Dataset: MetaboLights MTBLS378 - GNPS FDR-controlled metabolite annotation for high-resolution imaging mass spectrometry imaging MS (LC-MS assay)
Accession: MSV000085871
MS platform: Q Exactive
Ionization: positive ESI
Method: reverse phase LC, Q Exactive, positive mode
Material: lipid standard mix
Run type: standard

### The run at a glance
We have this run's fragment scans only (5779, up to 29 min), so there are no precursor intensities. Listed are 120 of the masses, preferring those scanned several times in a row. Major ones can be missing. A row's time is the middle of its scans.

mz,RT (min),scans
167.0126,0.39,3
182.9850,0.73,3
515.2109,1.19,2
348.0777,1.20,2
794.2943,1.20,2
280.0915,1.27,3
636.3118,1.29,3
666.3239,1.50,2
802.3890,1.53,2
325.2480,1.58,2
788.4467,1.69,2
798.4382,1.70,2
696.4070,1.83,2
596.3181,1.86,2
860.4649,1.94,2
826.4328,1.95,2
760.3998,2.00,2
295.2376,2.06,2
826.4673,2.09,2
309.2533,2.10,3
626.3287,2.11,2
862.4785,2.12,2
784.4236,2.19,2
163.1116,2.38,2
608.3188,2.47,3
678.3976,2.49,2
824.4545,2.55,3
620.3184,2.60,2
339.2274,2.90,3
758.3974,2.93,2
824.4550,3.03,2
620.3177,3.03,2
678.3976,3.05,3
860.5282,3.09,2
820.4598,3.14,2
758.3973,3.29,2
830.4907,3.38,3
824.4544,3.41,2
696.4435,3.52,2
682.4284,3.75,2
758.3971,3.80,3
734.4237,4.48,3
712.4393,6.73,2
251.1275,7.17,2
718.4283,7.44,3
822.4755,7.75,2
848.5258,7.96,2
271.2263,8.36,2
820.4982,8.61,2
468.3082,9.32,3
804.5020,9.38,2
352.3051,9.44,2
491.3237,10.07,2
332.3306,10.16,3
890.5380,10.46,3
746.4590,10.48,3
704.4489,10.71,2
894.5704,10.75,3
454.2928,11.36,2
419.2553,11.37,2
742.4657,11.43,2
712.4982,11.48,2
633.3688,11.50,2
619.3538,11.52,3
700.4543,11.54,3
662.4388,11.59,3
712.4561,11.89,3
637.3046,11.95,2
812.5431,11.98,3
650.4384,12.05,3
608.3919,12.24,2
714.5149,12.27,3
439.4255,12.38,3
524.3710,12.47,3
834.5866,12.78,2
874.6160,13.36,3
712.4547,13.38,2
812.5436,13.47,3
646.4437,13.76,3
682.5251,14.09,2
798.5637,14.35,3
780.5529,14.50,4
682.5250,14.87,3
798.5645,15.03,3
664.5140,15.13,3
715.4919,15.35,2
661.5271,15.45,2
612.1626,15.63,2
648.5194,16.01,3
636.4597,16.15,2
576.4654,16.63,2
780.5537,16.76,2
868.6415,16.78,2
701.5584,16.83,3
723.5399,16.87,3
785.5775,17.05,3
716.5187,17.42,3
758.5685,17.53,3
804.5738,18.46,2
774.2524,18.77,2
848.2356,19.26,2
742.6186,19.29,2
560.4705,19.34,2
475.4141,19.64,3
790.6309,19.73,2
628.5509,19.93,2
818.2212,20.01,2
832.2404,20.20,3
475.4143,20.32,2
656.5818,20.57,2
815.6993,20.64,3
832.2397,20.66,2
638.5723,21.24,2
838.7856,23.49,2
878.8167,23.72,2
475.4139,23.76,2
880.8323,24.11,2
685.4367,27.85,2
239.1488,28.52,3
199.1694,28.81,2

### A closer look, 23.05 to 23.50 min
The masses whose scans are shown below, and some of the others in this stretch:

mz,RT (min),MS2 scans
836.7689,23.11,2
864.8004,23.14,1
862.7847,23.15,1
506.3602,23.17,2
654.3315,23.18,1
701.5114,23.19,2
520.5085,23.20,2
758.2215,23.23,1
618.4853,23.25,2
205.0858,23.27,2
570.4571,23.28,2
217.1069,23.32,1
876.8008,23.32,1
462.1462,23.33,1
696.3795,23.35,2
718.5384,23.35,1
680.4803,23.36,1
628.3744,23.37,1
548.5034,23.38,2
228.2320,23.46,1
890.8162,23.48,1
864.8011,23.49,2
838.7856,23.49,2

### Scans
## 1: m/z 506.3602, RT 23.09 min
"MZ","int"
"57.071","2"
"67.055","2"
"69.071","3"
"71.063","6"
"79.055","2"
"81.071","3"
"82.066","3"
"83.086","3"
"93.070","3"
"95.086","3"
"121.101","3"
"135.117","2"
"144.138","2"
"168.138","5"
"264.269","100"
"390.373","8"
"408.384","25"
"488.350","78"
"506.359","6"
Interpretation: Probably CerP 26:1;O2, C26H52NO6P, as [M+H]+. (p = 0.81).
Peak assignments:
m/z 168.138 C10H18NO+
m/z 264.269 C18H34N+
m/z 408.384 C26H50NO2+ loss of H3PO4
m/z 506.359 C26H53NO6P+ (precursor)

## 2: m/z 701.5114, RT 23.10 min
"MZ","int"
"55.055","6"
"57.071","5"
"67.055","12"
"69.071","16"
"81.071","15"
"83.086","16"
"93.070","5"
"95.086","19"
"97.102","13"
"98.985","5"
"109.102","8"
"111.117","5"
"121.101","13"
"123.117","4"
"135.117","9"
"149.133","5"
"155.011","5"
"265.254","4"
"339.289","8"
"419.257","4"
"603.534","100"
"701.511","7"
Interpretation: The ion is C39H74O8P+. (p = 1.00). Likely class: Glycerophospholipids.
Peak assignments:
m/z 55.055 C4H7+
m/z 57.071 C4H9+
m/z 67.055 C5H7+
m/z 69.071 C5H9+
m/z 81.071 C6H9+
m/z 83.086 C6H11+
m/z 93.070 C7H9+
m/z 95.086 C7H11+
m/z 97.102 C7H13+
m/z 98.985 H4O4P+
m/z 109.102 C8H13+
m/z 111.117 C8H15+
m/z 121.101 C9H13+
m/z 135.117 C10H15+
m/z 149.133 C11H17+
m/z 155.011 C3H8O5P+
m/z 419.257 C21H40O6P+
m/z 701.511 C39H74O8P+ (precursor)

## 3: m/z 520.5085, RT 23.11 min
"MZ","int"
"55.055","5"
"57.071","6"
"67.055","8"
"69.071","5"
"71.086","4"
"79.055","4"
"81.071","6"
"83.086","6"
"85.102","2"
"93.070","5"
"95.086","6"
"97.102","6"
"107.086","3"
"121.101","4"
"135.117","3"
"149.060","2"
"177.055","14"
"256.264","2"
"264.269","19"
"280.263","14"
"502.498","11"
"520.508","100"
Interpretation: The ion is C34H66NO2+. (p = 0.99).
Peak assignments:
m/z 55.055 C4H7+
m/z 57.071 C4H9+
m/z 67.055 C5H7+
m/z 69.071 C5H9+
m/z 71.086 C5H11+
m/z 79.055 C6H7+
m/z 81.071 C6H9+
m/z 83.086 C6H11+
m/z 85.102 C6H13+
m/z 93.070 C7H9+
m/z 95.086 C7H11+
m/z 97.102 C7H13+
m/z 107.086 C8H11+
m/z 121.101 C9H13+
m/z 135.117 C10H15+
m/z 256.264 C16H34NO+
m/z 520.508 C34H66NO2+ (precursor)

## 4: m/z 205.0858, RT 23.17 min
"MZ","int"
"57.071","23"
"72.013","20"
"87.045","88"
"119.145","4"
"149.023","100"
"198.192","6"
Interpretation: [M+H-H2O]+ of C12H14O4; probably Monobutyl phthalate, CCCCOC(=O)c1ccccc1C(=O)O or a near isomer. (p = 0.81).
Peak assignments:
m/z 57.071 C4H9+ loss of C8H4O3
m/z 87.045 C4H7O2+ loss of C8H6O
m/z 149.023 C8H5O3+ loss of C4H8
Ranked candidates for C12H14O4 [M+H-H2O]+:
0.41 Monobutyl phthalate, CCCCOC(=O)c1ccccc1C(=O)O
0.59 none of these

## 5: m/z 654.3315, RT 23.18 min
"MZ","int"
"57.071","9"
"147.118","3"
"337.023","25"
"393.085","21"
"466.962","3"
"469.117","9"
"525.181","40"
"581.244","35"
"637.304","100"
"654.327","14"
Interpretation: Best ion formula, uncertain: C33H54NO8P2+.

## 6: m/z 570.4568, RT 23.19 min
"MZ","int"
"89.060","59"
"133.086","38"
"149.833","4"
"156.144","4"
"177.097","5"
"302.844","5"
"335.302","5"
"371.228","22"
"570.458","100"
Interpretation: Likely formula C29H60O9 ([M+NH4]+, ion C29H64NO9+). This scan alone may not settle the call. (p = 0.89).
Peak assignments:
m/z 89.060 C4H9O2+
m/z 133.086 C6H13O3+
m/z 371.228 C16H35O9+ loss of C13H29N
m/z 570.458 C29H64NO9+ (precursor)
Ranked candidates for C29H60O9 [M+NH4]+:
0.19 CCCCCCCCCCCC(C)OCCOCCOCCOCCOCCOCCOCCOCCO
0.05 CCCCCCCCCCCCCOCCOCCOCCOCCOCCOCCOCCOCCO
0.76 none of these

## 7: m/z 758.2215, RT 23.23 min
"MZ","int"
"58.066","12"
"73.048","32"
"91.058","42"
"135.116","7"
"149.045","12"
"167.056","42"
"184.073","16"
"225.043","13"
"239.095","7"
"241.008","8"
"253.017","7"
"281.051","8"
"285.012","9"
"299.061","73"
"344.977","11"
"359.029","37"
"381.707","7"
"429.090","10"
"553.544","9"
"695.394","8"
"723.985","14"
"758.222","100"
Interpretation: Low-mass fragments fit 149.045 C5H9O5+, 58.066 C3H8N+.

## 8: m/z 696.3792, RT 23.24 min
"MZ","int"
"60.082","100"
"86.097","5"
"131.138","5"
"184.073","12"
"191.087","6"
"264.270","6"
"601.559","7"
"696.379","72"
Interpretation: Formula candidates: C32H58NO15+, score 0.59. Under C32H58NO15+: fragment formulas: 264.270 C18H34N+, 191.087 C15H11+.

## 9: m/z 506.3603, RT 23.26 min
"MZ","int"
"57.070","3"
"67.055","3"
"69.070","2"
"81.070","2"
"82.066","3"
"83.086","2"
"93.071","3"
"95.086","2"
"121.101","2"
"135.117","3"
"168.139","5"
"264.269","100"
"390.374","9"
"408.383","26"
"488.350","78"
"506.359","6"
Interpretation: The ion is C26H53NO6P+.

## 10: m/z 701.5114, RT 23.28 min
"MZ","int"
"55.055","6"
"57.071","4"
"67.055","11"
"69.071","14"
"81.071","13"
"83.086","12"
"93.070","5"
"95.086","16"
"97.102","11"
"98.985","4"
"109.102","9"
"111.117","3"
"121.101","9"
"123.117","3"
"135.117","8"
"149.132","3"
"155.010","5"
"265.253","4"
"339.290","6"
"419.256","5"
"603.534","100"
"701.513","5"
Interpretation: The ion is C39H74O8P+.

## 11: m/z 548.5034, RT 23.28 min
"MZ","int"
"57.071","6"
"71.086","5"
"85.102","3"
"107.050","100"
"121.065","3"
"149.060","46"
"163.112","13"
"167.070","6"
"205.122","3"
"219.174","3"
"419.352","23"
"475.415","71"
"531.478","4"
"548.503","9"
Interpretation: [M+NH4]+ of C35H62O3; probably Irganox 1076, CCCCCCCCCCCCCCCCCCOC(=O)CCc1cc(C(C)(C)C)c(O)c(C(C)(C)C)c1 or a near isomer. (p = 0.72). Likely class: Fatty Acyls.
Peak assignments:
m/z 57.071 C4H9+
m/z 71.086 C5H11+
m/z 107.050 C7H7O+
m/z 149.060 C9H9O2+
m/z 163.112 C11H15O+
m/z 167.070 C9H11O3+
m/z 475.415 C31H55O3+ loss of C4H11N
m/z 548.503 C35H66NO3+ (precursor)

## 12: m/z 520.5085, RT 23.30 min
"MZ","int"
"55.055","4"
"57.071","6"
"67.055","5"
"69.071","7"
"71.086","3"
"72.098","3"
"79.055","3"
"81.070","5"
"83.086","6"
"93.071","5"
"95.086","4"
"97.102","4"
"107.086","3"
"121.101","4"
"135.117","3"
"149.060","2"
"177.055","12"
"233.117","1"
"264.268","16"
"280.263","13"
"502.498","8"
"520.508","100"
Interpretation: The ion is C34H66NO2+. (p = 0.99).
Peak assignments:
m/z 55.055 C4H7+
m/z 57.071 C4H9+
m/z 67.055 C5H7+
m/z 69.071 C5H9+
m/z 71.086 C5H11+
m/z 79.055 C6H7+
m/z 81.070 C6H9+
m/z 83.086 C6H11+
m/z 93.071 C7H9+
m/z 95.086 C7H11+
m/z 97.102 C7H13+
m/z 107.086 C8H11+
m/z 121.101 C9H13+
m/z 135.117 C10H15+
m/z 520.508 C34H66NO2+ (precursor)

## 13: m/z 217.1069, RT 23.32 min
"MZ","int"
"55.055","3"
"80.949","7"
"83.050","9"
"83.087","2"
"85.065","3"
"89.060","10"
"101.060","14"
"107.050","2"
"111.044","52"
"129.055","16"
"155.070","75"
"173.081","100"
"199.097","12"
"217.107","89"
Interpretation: Tentatively Lactone G (AA-DEG), O=C1CCCCC(=O)OCCOCCO1 (C10H16O5, [M+H]+). (p = 0.62).
Peak assignments:
m/z 83.050 C5H7O+ loss of C5H10O4
m/z 89.060 C4H9O2+ loss of C6H8O3
m/z 101.060 C5H9O2+ loss of C5H8O3
m/z 111.044 C6H7O2+ loss of C4H10O3
m/z 129.055 C6H9O3+ loss of C4H8O2
m/z 155.070 C8H11O3+ loss of C2H6O2
m/z 173.081 C8H13O4+ loss of C2H4O
m/z 199.097 C10H15O4+ loss of H2O
m/z 217.107 C10H17O5+ (precursor)
Ranked candidates for C10H16O5 [M+H]+:
0.62 Lactone G (AA-DEG), O=C1CCCCC(=O)OCCOCCO1
0.38 none of these

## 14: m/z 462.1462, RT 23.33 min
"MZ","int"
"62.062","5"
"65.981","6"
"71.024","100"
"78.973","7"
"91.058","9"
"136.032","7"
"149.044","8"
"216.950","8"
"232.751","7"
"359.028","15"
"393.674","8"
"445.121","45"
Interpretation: Mass differences fit NH3 to 445.121. Low-mass fragments fit 71.024 C2H3N2O+.

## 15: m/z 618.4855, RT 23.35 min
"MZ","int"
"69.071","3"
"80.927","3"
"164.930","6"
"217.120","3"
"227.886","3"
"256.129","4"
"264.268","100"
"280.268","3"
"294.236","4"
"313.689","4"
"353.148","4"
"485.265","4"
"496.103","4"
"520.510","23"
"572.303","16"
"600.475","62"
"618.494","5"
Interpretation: The ion is C34H69NO6P+.

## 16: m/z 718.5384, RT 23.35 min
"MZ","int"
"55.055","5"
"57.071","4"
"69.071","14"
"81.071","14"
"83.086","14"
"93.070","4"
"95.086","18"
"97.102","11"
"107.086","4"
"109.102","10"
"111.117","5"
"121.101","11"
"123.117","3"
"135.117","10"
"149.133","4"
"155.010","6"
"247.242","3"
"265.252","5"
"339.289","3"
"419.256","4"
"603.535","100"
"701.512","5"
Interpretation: The ion is C39H77NO8P+.

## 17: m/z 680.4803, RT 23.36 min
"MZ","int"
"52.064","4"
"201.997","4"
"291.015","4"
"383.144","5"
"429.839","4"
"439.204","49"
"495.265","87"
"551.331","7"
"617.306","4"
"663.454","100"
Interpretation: Likely Tris(2,4-di-tert-butylphenyl)phosphate, CC(C)(C)c1ccc(OP(=O)(Oc2ccc(C(C)(C)C)cc2C(C)(C)C)Oc2ccc(C(C)(C)C)cc2C(C)(C)C)c(C(C)(C)C)c1 (C42H63O4P, [M+NH4]+). (p = 0.74). Likely class: Organic phosphoric acids and derivatives.
Peak assignments:
m/z 383.144 C22H24O4P+
m/z 439.204 C26H32O4P+
m/z 551.331 C34H48O4P+ loss of C8H19N
m/z 663.454 C42H64O4P+ loss of NH3
Ranked candidates for C42H63O4P [M+NH4]+:
0.74 Tris(2,4-di-tert-butylphenyl)phosphate, CC(C)(C)c1ccc(OP(=O)(Oc2ccc(C(C)(C)C)cc2C(C)(C)C)Oc2ccc(C(C)(C)C)cc2C(C)(C)C)c(C(C)(C)C)c1
0.26 none of these

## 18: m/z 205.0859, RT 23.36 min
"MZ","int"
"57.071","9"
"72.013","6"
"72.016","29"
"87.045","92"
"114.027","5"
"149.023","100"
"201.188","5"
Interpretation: [M+H-H2O]+ of C12H14O4; probably Monobutyl phthalate, CCCCOC(=O)c1ccccc1C(=O)O or a near isomer. (p = 0.80).
Peak assignments:
m/z 57.071 C4H9+ loss of C8H4O3
m/z 87.045 C4H7O2+ loss of C8H6O
m/z 149.023 C8H5O3+ loss of C4H8
Ranked candidates for C12H14O4 [M+H-H2O]+:
0.40 Monobutyl phthalate, CCCCOC(=O)c1ccccc1C(=O)O
0.60 none of these

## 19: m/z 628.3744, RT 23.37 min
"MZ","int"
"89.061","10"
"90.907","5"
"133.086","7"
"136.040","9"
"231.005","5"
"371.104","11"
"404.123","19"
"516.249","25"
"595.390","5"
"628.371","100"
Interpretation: Low-mass fragments fit 133.086 C6H13O3+, 89.061 C4H9O2+. Commonly read as 133.086 (polyethylene glycol unit), 89.061 (polyethylene glycol unit), though other structures fit.

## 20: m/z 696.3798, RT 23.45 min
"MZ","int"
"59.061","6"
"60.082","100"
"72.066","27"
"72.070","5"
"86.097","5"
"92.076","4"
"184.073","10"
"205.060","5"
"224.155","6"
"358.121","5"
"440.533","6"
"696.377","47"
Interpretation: Low-mass fragments fit 86.097 C5H12N+, 60.082 C3H10N+, 59.061 C2H7N2+.

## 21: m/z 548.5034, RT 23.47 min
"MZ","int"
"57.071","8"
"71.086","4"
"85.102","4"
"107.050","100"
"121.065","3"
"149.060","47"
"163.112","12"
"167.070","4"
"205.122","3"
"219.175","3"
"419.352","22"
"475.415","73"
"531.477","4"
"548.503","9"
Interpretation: [M+NH4]+ of C35H62O3; probably Irganox 1076, CCCCCCCCCCCCCCCCCCOC(=O)CCc1cc(C(C)(C)C)c(O)c(C(C)(C)C)c1 or a near isomer. (p = 0.72). Likely class: Fatty Acyls.
Peak assignments:
m/z 57.071 C4H9+
m/z 71.086 C5H11+
m/z 107.050 C7H7O+
m/z 149.060 C9H9O2+
m/z 163.112 C11H15O+
m/z 167.070 C9H11O3+
m/z 419.352 C27H47O3+ loss of C8H19N
m/z 475.415 C31H55O3+ loss of C4H11N
m/z 548.503 C35H66NO3+ (precursor)

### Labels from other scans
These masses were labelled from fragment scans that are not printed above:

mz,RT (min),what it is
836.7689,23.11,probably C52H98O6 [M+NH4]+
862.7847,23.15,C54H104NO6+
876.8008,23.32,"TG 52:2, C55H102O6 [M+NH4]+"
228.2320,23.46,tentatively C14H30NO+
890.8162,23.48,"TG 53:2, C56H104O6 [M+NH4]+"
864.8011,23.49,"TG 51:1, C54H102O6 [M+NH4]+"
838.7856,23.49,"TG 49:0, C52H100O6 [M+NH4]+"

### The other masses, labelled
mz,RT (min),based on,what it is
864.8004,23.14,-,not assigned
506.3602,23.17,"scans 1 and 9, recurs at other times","likely CerP 26:1;O2, C26H52NO6P [M+H]+, often an added standard (perhaps background, or a peak's tail)"
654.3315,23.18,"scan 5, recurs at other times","tentatively C33H54NO8P2+ (perhaps background, or a peak's tail)"
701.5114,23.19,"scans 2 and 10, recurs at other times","C39H74O8P+ (perhaps background, or a peak's tail)"
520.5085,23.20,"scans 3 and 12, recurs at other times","C34H66NO2+ (perhaps background, or a peak's tail)"
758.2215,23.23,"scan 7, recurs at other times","not assigned (perhaps background, or a peak's tail)"
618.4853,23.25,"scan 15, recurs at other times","probably C34H69NO6P+ (perhaps background, or a peak's tail)"
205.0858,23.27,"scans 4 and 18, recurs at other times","likely Monobutyl phthalate or an isomer, C12H14O4 [M+H-H2O]+, usually a lab contaminant (perhaps background, or a peak's tail)"
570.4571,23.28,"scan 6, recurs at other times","probably C29H60O9 [M+NH4]+ (perhaps background, or a peak's tail)"
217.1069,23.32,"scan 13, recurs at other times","tentatively Lactone G (AA-DEG), C10H16O5 [M+H]+, usually a lab contaminant (perhaps background, or a peak's tail)"
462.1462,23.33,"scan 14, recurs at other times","not assigned (perhaps background, or a peak's tail)"
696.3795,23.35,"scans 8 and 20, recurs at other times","not assigned (perhaps background, or a peak's tail)"
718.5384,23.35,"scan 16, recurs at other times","probably C39H77NO8P+ (perhaps background, or a peak's tail)"
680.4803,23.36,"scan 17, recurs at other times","likely Tris(2,4-di-tert-butylphenyl)phosphate, C42H63O4P [M+NH4]+, usually a lab contaminant (perhaps background, or a peak's tail)"
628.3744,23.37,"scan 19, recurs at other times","not assigned (perhaps background, or a peak's tail)"
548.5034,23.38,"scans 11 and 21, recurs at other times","likely Irganox 1076 or an isomer, C35H62O3 [M+NH4]+, usually a lab contaminant (perhaps background, or a peak's tail)"